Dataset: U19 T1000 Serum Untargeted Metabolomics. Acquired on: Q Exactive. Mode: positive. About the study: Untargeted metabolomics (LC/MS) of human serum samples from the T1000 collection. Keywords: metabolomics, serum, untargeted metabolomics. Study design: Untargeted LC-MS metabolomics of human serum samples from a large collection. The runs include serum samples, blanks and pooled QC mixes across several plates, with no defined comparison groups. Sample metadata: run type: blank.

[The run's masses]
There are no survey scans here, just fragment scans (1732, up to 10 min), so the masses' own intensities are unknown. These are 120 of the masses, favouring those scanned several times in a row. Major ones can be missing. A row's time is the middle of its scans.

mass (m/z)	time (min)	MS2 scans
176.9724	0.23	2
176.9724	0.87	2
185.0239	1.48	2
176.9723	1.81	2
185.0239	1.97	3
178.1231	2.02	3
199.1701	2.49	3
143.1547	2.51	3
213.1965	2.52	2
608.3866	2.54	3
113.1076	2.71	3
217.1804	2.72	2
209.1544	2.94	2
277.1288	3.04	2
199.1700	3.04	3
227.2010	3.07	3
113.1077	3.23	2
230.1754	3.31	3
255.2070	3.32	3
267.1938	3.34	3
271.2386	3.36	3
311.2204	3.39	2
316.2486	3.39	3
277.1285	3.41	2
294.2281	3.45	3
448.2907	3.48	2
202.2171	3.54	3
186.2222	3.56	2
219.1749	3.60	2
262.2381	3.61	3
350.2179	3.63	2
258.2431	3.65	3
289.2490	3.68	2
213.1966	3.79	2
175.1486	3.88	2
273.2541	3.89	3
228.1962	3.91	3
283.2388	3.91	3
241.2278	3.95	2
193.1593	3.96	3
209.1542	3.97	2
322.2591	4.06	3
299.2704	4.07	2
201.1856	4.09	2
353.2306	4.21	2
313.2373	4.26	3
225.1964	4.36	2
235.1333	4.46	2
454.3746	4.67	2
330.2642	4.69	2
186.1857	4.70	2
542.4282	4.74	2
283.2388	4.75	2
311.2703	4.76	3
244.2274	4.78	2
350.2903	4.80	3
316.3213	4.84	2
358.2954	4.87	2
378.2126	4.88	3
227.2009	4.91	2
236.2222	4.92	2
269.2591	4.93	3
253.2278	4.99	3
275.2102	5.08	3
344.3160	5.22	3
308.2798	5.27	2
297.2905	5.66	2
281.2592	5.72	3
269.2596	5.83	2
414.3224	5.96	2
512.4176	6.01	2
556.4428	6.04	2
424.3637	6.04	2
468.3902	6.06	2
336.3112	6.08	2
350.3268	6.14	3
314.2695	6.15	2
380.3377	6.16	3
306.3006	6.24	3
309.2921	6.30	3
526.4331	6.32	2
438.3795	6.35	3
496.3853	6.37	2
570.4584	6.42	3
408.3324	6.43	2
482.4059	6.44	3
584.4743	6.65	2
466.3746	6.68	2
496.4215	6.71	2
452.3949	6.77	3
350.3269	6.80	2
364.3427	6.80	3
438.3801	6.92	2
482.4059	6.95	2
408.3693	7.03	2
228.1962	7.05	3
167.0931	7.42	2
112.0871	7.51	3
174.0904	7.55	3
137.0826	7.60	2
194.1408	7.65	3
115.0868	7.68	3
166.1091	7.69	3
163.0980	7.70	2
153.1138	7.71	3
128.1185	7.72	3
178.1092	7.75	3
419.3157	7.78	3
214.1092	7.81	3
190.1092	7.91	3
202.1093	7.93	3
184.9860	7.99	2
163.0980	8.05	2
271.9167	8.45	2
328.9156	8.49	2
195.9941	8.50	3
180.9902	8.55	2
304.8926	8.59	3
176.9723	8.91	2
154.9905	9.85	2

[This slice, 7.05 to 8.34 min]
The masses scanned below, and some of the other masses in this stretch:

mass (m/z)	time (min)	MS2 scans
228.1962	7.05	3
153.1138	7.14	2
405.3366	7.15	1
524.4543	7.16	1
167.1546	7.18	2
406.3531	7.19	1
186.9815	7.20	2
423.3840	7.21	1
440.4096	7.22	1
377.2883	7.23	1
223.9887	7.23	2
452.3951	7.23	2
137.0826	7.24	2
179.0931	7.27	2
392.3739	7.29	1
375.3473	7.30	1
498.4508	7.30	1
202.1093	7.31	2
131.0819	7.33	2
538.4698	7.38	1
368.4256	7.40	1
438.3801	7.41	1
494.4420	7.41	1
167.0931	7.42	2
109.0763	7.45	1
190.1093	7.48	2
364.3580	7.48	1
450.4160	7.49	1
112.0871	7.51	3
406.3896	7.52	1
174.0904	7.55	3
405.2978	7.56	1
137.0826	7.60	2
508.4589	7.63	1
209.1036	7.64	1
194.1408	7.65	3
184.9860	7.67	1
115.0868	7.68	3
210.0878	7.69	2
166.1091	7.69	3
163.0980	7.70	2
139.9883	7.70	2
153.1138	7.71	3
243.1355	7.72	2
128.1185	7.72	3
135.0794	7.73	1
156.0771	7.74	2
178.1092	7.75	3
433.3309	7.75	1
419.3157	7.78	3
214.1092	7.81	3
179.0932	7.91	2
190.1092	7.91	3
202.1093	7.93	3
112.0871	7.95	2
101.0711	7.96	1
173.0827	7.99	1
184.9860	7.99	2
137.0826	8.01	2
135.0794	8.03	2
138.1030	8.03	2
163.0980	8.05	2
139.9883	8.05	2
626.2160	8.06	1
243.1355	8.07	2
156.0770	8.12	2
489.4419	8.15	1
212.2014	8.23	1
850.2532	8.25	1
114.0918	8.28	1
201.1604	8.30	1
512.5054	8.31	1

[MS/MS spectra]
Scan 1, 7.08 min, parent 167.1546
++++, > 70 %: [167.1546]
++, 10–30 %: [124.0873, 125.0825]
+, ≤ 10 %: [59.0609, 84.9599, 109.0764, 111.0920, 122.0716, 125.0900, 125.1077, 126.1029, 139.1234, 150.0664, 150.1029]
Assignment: Ion formula probably C10H19N2+. May be an in-source fragment.

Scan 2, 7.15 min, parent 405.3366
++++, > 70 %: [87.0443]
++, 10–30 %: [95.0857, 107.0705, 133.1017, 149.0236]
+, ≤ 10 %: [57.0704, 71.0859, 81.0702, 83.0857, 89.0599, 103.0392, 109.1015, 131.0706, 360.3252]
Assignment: Composition C26H45O3+; not identified further. Estimated probability 0.91.
Assigned peaks: 57.0704 = C4H9+ | 71.0859 = C5H11+ | 81.0702 = C6H9+ | 83.0857 = C6H11+ | 87.0443 = C4H7O2+ | 95.0857 = C7H11+ | 103.0392 = C4H7O3+ | 107.0705 = C4H11O3+ | 109.1015 = C8H13+ | 131.0706 = C6H11O3+ | 133.1017 = C10H13+

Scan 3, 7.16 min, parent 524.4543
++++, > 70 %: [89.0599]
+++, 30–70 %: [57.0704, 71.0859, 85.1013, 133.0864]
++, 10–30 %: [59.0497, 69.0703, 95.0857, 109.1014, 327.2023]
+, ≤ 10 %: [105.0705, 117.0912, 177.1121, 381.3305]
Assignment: Likely formula C28H58O7 ([M+NH4]+, ion C28H62NO7+). Estimated probability 0.75.
Chance of each structure for C28H58O7 [M+NH4]+: 0.20 CCCCCCCCCCCCCCCCOCCOCCOCCOCCOCCOCCO | 0.04 CCCCCCCCCCCCCCCCOCC(COCCOCCOCCOCCO)OC (in silico) | 0.76 other
Assigned peaks: 57.0704 = C4H9+ | 59.0497 = C3H7O+ | 69.0703 = C5H9+ | 71.0859 = C5H11+ | 85.1013 = C6H13+ | 95.0857 = C7H11+ | 105.0705 = C8H9+ | 109.1014 = C8H13+ | 117.0912 = C6H13O2+

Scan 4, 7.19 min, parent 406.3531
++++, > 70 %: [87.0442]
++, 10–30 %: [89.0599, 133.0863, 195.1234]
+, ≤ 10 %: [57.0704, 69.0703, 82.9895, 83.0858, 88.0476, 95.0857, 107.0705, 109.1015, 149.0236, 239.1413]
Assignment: Ion formula probably C22H48NO5+. Estimated probability 0.64.
Assigned peaks: 57.0704 = C4H9+ | 69.0703 = C5H9+ | 83.0858 = C6H11+ | 87.0442 = C4H7O2+ | 95.0857 = C7H11+ | 107.0705 = C4H11O3+ | 109.1015 = C8H13+ | 195.1234 = C8H19O5+

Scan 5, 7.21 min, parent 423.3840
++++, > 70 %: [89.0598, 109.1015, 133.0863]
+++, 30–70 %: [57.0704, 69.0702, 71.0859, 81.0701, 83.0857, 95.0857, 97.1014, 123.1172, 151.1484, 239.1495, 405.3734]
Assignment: Composition C27H51O3+; not identified further. Estimated probability 0.93.
Assigned peaks: 57.0704 = C4H9+ | 69.0702 = C5H9+ | 71.0859 = C5H11+ | 81.0701 = C6H9+ | 83.0857 = C6H11+ | 95.0857 = C7H11+ | 97.1014 = C7H13+ | 109.1015 = C8H13+ | 151.1484 = C11H19+ | 405.3734 = C27H49O2+ (H2O lost)

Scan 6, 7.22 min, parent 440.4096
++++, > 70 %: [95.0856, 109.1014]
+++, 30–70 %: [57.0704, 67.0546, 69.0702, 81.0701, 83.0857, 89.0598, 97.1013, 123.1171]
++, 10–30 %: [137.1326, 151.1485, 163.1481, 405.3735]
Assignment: Likely formula C27H50O3 ([M+NH4]+, ion C27H54NO3+). Estimated probability 0.89.
Assigned peaks: 57.0704 = C4H9+ | 67.0546 = C5H7+ | 69.0702 = C5H9+ | 81.0701 = C6H9+ | 83.0857 = C6H11+ | 95.0856 = C7H11+ | 97.1013 = C7H13+ | 109.1014 = C8H13+ | 137.1326 = C10H17+ | 151.1485 = C11H19+ | 163.1481 = C12H19+ | 405.3735 = C27H49O2+ (H2O + NH3 lost)

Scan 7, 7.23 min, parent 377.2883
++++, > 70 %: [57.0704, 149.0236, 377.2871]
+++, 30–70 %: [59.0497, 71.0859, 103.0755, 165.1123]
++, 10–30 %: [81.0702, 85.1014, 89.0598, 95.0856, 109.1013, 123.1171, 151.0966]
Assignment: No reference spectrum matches. No confident formula. By mass alone: 109.1013 C8H13+, 103.0755 C5H11O2+, 95.0856 C7H11+, 89.0598 C4H9O2+, 85.1014 C6H13+, 81.0702 C6H9+, 71.0859 C5H11+, 59.0497 C3H7O+, 57.0704 C4H9+.

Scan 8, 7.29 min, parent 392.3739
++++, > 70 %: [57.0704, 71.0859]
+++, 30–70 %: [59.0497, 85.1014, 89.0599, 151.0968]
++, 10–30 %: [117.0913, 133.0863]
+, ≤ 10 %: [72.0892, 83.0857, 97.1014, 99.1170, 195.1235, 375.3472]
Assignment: Tentatively 1-[2-[2-(2-butoxyethoxy)ethoxy]ethoxy]dodecane, CCCCCCCCCCCCOCCOCCOCCOCCCC or a related isomer (C22H46O4, [M+NH4]+). Estimated probability 0.62. Likely class: Organooxygen compounds.
Assigned peaks: 57.0704 = C4H9+ | 59.0497 = C3H7O+ | 71.0859 = C5H11+ | 83.0857 = C6H11+ | 85.1014 = C6H13+ | 97.1014 = C7H13+ | 99.1170 = C7H15+ | 117.0913 = C6H13O2+ | 151.0968 = C6H15O4+ | 375.3472 = C22H47O4+ (NH3 lost)

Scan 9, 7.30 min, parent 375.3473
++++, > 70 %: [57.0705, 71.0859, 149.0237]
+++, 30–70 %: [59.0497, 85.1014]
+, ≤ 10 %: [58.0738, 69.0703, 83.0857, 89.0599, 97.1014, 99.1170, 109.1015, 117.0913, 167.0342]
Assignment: Comes out with scan 8, and together they fit one molecule, C22H46O4, as [M+NH4]+ there and [M+H]+ here. That would make the ion C22H47O4+.
Chance of each structure for C22H46O4 [M+H]+: 0.09 2-[2-[2-(11-methyldodecoxy)propoxy]propoxy]propan-1-ol, CC(C)CCCCCCCCCCOC(C)COC(C)COC(C)CO | 0.07 CCCCCCCCCCCCCOCC(C)OCC(C)OCC(C)O (in silico) | 0.84 other
Assigned peaks: 57.0705 = C4H9+ | 59.0497 = C3H7O+ | 69.0703 = C5H9+ | 71.0859 = C5H11+ | 83.0857 = C6H11+ | 85.1014 = C6H13+ | 97.1014 = C7H13+ | 99.1170 = C7H15+ | 109.1015 = C8H13+ | 117.0913 = C6H13O2+

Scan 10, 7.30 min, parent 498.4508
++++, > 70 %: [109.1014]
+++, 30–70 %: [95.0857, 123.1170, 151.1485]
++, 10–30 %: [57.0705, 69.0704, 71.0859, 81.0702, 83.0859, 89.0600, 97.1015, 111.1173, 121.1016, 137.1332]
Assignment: Ion formula probably C30H60NO4+. Estimated probability 0.61.
Assigned peaks: 57.0705 = C4H9+ | 69.0704 = C5H9+ | 71.0859 = C5H11+ | 81.0702 = C6H9+ | 83.0859 = C6H11+ | 95.0857 = C7H11+ | 97.1015 = C7H13+ | 109.1014 = C8H13+ | 111.1173 = C8H15+ | 137.1332 = C10H17+ | 151.1485 = C11H19+

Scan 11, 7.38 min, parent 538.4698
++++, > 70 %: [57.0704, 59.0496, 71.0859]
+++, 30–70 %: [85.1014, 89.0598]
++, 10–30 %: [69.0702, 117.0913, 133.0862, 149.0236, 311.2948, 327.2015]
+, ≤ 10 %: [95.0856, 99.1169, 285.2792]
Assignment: Likely formula C29H60O7 ([M+NH4]+, ion C29H64NO7+). Estimated probability 0.87. Likely class: Organooxygen compounds.
Chance of each structure for C29H60O7 [M+NH4]+: 0.25 CCCCCCCCCCCCCOCC(C)OCC(C)OCC(C)OCC(C)OCCOCCO | 0.04 CCCCCCCCCCCCCCOCC(C)OCC(C)OCC(C)OCCOCCOCCO | 0.03 CCCCCCCCCCCCCCCOCC(C)OCC(C)OCCOCCOCCOCCO | 0.68 other
Assigned peaks: 57.0704 = C4H9+ | 59.0496 = C3H7O+ | 69.0702 = C5H9+ | 71.0859 = C5H11+ | 85.1014 = C6H13+ | 95.0856 = C7H11+ | 99.1169 = C7H15+ | 117.0913 = C6H13O2+ | 285.2792 = C18H37O2+

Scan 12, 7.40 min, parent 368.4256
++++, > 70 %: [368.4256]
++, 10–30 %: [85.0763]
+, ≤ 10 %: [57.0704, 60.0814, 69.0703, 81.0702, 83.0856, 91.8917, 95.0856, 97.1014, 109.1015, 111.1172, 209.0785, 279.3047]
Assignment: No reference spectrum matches. No confident formula. By mass alone: 111.1172 C8H15+, 109.1015 C8H13+, 97.1014 C7H13+, 95.0856 C7H11+, 85.0763 C4H9N2+, 83.0856 C6H11+, 81.0702 C6H9+, 69.0703 C5H9+, 60.0814 C3H10N+, 57.0704 C4H9+.

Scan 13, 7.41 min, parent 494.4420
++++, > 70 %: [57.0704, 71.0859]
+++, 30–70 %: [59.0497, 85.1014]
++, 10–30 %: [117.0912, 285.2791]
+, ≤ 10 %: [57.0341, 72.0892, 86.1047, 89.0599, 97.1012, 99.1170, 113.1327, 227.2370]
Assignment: Likely formula C27H56O6 ([M+NH4]+, ion C27H60NO6+). Estimated probability 0.99. Likely class: Organooxygen compounds.
Chance of each structure for C27H56O6 [M+NH4]+: 0.19 CCCCCCCCCCCCOCC(C)OCC(C)OCC(C)OCC(C)OCC(C)O (in silico) | 0.12 CCCCCCCCCCCCOC(C)COC(C)COC(C)COC(C)COC(C)CO | 0.69 other
Assigned peaks: 57.0341 = C3H5O+ | 57.0704 = C4H9+ | 59.0497 = C3H7O+ | 71.0859 = C5H11+ | 85.1014 = C6H13+ | 97.1012 = C7H13+ | 99.1170 = C7H15+ | 113.1327 = C8H17+ | 117.0912 = C6H13O2+ | 227.2370 = C15H31O+

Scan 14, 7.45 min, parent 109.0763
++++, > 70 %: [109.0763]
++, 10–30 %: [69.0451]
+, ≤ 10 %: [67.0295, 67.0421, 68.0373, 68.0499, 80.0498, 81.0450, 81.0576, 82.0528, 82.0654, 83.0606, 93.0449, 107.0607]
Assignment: Composition C6H9N2+; not identified further. Estimated probability 1.00.
Assigned peaks: 67.0295 = C3H3N2+ (C3H6 lost) | 68.0499 = C4H6N+ (C2H3N lost) | 69.0451 = C3H5N2+ (C3H4 lost) | 80.0498 = C5H6N+ (CH3N lost) | 81.0450 = C4H5N2+ (C2H4 lost) | 82.0654 = C5H8N+ (HCN lost) | 83.0606 = C4H7N2+ (C2H2 lost) | 93.0449 = C5H5N2+ (CH4 lost) | 109.0763 = C6H9N2+ precursor

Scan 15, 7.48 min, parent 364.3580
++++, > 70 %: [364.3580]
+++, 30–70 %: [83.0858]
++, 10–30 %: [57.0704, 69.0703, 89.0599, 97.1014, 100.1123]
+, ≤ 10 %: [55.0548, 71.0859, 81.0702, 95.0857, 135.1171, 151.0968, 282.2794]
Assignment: Likely formula C24H45NO ([M+H]+, ion C24H46NO+). Estimated probability 0.71.
Assigned peaks: 55.0548 = C4H7+ | 57.0704 = C4H9+ | 69.0703 = C5H9+ | 71.0859 = C5H11+ | 81.0702 = C6H9+ | 83.0858 = C6H11+ | 95.0857 = C7H11+ | 97.1014 = C7H13+ | 100.1123 = C6H14N+ | 135.1171 = C10H15+ | 282.2794 = C18H36NO+ (C6H10 lost) | 364.3580 = C24H46NO+ precursor

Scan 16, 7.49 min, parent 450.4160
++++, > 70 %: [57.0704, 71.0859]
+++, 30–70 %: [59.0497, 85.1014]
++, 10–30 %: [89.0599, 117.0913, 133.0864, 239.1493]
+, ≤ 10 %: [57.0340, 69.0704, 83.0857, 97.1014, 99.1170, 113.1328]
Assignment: Likely formula C25H52O5 ([M+NH4]+, ion C25H56NO5+). Estimated probability 0.92.
Chance of each structure for C25H52O5 [M+NH4]+: 0.19 CCCCCCCCCCCCCOCC(C)OCC(C)OCC(C)OCC(C)O (in silico) | 0.81 other
Assigned peaks: 57.0340 = C3H5O+ | 57.0704 = C4H9+ | 59.0497 = C3H7O+ | 69.0704 = C5H9+ | 71.0859 = C5H11+ | 83.0857 = C6H11+ | 85.1014 = C6H13+ | 97.1014 = C7H13+ | 99.1170 = C7H15+ | 113.1328 = C8H17+ | 117.0913 = C6H13O2+

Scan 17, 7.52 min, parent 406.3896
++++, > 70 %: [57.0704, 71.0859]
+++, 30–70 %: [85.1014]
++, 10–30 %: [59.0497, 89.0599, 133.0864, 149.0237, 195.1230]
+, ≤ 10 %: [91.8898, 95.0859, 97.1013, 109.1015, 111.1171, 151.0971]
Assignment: Likely formula C23H48O4 ([M+NH4]+, ion C23H52NO4+). Estimated probability 0.92.
Chance of each structure for C23H48O4 [M+NH4]+: 0.48 CCCCCCCCCCCCCCOCC(C)OCC(C)OCC(C)O | 0.04 2-[2-(2-tetradecoxypropoxy)propoxy]propan-1-ol, CCCCCCCCCCCCCCOC(C)COC(C)COC(C)CO | 0.48 other
Assigned peaks: 57.0704 = C4H9+ | 59.0497 = C3H7O+ | 71.0859 = C5H11+ | 85.1014 = C6H13+ | 95.0859 = C7H11+ | 97.1013 = C7H13+ | 109.1015 = C8H13+ | 111.1171 = C8H15+ | 151.0971 = C6H15O4+

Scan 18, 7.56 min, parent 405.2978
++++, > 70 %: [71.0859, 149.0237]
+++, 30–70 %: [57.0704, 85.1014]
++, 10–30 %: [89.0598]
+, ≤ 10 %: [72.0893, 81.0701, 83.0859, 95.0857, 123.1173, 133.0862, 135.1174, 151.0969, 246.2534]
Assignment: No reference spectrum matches. Ranked ion formulas (unconfirmed): C23H42NaO4+ 0.12. By mass alone: 151.0969 C6H15O4+, 135.1174 C10H15+, 133.0862 C6H13O3+, 95.0857 C7H11+, 89.0598 C4H9O2+, 85.1014 C6H13+, 83.0859 C6H11+, 81.0701 C6H9+, 71.0859 C5H11+, 57.0704 C4H9+.

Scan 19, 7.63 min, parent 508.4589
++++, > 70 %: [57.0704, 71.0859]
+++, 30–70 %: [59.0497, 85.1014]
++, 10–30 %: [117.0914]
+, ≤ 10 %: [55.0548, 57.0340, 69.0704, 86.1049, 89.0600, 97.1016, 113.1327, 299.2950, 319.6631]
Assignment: Likely formula C28H58O6 ([M+NH4]+, ion C28H62NO6+). Estimated probability 0.91.
Chance of each structure for C28H58O6 [M+NH4]+: 0.09 CCCCCCCCCCCCCOCC(C)OCC(C)OCC(C)OCC(C)OCC(C)O (in silico) | 0.04 CCCCCCCCCCCCCCCCOCC(C)OCC(C)OCCOCCOCCO (in silico) | 0.87 other
Assigned peaks: 55.0548 = C4H7+ | 57.0340 = C3H5O+ | 57.0704 = C4H9+ | 59.0497 = C3H7O+ | 69.0704 = C5H9+ | 71.0859 = C5H11+ | 85.1014 = C6H13+ | 97.1016 = C7H13+ | 113.1327 = C8H17+ | 117.0914 = C6H13O2+

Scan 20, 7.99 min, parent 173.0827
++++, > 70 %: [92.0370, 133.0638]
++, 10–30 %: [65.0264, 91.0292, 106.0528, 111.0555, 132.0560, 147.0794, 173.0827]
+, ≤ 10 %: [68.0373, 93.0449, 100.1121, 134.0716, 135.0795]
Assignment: Composition C9H9N4+; not identified further. May be an in-source fragment. Estimated probability 0.91.
Assigned peaks: 65.0264 = C4H3N+• | 91.0292 = C5H3N2+ (C4H6N2 lost) | 92.0370 = C5H4N2+• | 93.0449 = C5H5N2+ (C4H4N2 lost) | 106.0528 = C6H6N2+• | 132.0560 = C7H6N3+ (C2H3N lost) | 133.0638 = C7H7N3+• | 134.0716 = C7H8N3+ (C2HN lost) | 147.0794 = C8H9N3+• | 173.0827 = C9H9N4+ precursor

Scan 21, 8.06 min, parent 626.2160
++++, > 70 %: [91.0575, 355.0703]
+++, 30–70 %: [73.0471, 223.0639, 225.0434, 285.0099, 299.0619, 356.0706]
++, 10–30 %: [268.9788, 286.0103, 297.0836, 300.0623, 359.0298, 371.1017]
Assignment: Reads as siloxane background ion. Estimated probability 0.95.

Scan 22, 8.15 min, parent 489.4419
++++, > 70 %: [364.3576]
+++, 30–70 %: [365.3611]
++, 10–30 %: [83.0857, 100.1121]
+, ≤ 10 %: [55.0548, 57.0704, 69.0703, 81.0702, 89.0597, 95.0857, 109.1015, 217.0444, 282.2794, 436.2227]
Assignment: Ion formula probably C31H57N2O2+. Estimated probability 0.80.
Assigned peaks: 55.0548 = C4H7+ | 57.0704 = C4H9+ | 69.0703 = C5H9+ | 81.0702 = C6H9+ | 83.0857 = C6H11+ | 95.0857 = C7H11+ | 100.1121 = C6H14N+ | 109.1015 = C8H13+ | 282.2794 = C18H36NO+ | 364.3576 = C24H46NO+

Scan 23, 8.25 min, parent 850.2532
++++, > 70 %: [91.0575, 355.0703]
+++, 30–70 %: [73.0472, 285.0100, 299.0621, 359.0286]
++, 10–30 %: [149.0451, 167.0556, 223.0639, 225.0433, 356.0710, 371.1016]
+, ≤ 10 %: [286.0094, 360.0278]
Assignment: Reads as siloxane background ion. Estimated probability 0.95.

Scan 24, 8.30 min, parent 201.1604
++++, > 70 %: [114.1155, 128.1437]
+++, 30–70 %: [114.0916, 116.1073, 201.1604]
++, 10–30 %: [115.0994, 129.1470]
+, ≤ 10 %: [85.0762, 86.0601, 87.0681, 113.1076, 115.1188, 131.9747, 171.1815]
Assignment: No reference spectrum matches. Ranked ion formulas (unconfirmed): C10H21N2O2+ 0.83. The first would be C10H20N2O2 as [M+H]+. Under C10H21N2O2+: assigned ions: 128.1437 C8H18N+, 116.1073 C6H14NO+, 114.0916 C6H12NO+, 113.1076 C6H13N2+, 86.0601 C4H8NO+, 85.0762 C4H9N2+.

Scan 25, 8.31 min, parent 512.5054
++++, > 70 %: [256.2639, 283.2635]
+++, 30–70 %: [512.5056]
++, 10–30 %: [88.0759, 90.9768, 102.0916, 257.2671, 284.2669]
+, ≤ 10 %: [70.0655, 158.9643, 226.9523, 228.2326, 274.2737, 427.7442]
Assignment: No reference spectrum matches. Ranked ion formulas (unconfirmed): C32H66NO3+ 0.55. Under C32H66NO3+: assigned product ions: 283.2635 C18H35O2+, 256.2639 C16H34NO+, 228.2326 C14H30NO+, 102.0916 C5H12NO+, 88.0759 C4H10NO+, 70.0655 C4H8N+.

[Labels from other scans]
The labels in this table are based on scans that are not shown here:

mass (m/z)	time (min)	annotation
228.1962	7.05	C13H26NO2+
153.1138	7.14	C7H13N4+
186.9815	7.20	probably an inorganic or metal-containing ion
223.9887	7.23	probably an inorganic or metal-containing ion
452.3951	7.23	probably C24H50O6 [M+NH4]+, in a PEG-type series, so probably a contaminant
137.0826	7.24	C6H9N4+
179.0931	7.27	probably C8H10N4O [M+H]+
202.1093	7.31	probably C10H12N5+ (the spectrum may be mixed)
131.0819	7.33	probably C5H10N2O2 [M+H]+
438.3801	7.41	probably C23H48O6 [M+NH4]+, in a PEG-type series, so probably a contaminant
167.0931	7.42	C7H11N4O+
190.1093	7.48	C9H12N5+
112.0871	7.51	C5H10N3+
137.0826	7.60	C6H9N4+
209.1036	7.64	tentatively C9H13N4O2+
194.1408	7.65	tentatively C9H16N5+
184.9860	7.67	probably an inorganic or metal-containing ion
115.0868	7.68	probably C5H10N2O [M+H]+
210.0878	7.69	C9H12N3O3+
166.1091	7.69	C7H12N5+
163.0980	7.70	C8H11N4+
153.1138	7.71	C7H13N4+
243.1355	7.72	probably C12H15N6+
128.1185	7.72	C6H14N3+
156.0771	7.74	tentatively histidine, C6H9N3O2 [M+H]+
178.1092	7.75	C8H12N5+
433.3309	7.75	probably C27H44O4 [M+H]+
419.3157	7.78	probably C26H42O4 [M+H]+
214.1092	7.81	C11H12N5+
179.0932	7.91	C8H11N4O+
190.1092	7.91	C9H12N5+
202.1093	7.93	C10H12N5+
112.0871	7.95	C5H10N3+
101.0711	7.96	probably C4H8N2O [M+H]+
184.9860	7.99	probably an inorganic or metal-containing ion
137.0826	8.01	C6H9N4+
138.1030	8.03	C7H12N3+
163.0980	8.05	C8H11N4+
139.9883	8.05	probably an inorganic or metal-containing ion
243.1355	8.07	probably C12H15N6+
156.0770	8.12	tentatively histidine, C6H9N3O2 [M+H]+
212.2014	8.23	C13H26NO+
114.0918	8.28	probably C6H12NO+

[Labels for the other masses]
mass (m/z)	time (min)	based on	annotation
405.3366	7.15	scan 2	C26H45O3+
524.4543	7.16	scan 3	probably C28H58O7 [M+NH4]+
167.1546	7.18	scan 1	tentatively C10H19N2+
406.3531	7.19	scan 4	tentatively C22H48NO5+
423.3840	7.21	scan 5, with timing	probably [M+H]+ of the molecule that gives 440.4096 (C27H50O3)
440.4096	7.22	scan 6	probably C27H50O3 [M+NH4]+
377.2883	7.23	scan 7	unassigned
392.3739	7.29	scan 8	tentatively 1-[2-[2-(2-butoxyethoxy)ethoxy]ethoxy]dodecane or an isomer, C22H46O4 [M+NH4]+, usually a lab contaminant
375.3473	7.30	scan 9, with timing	probably [M+H]+ of the molecule that gives 392.3739 (C22H46O4), usually a lab contaminant
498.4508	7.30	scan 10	tentatively C30H60NO4+
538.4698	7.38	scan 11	probably C29H60O7 [M+NH4]+
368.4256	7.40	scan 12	unassigned
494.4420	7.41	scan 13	probably C27H56O6 [M+NH4]+
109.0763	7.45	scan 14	C6H9N2+
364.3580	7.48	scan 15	probably C24H45NO [M+H]+
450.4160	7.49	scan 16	probably C25H52O5 [M+NH4]+
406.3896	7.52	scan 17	probably C23H48O4 [M+NH4]+
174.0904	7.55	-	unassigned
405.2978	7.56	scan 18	unassigned
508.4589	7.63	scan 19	probably C28H58O6 [M+NH4]+
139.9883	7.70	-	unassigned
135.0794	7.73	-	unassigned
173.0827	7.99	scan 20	probably C9H9N4+
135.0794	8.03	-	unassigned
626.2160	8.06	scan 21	probably a siloxane background ion
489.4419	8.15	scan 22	tentatively C31H57N2O2+
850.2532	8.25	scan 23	probably a siloxane background ion
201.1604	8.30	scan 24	unassigned
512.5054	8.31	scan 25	unassigned

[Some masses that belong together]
- At 7.22 min, 2 masses probably come from one molecule, C27H50O3: 440.4096 [M+NH4]+ and 423.3840 [M+H]+.
- At 7.29 min, 2 masses probably come from one molecule, tentatively 1-[2-[2-(2-butoxyethoxy)ethoxy]ethoxy]dodecane or an isomer (C22H46O4), usually a lab contaminant: 392.3739 [M+NH4]+ and 375.3473 [M+H]+.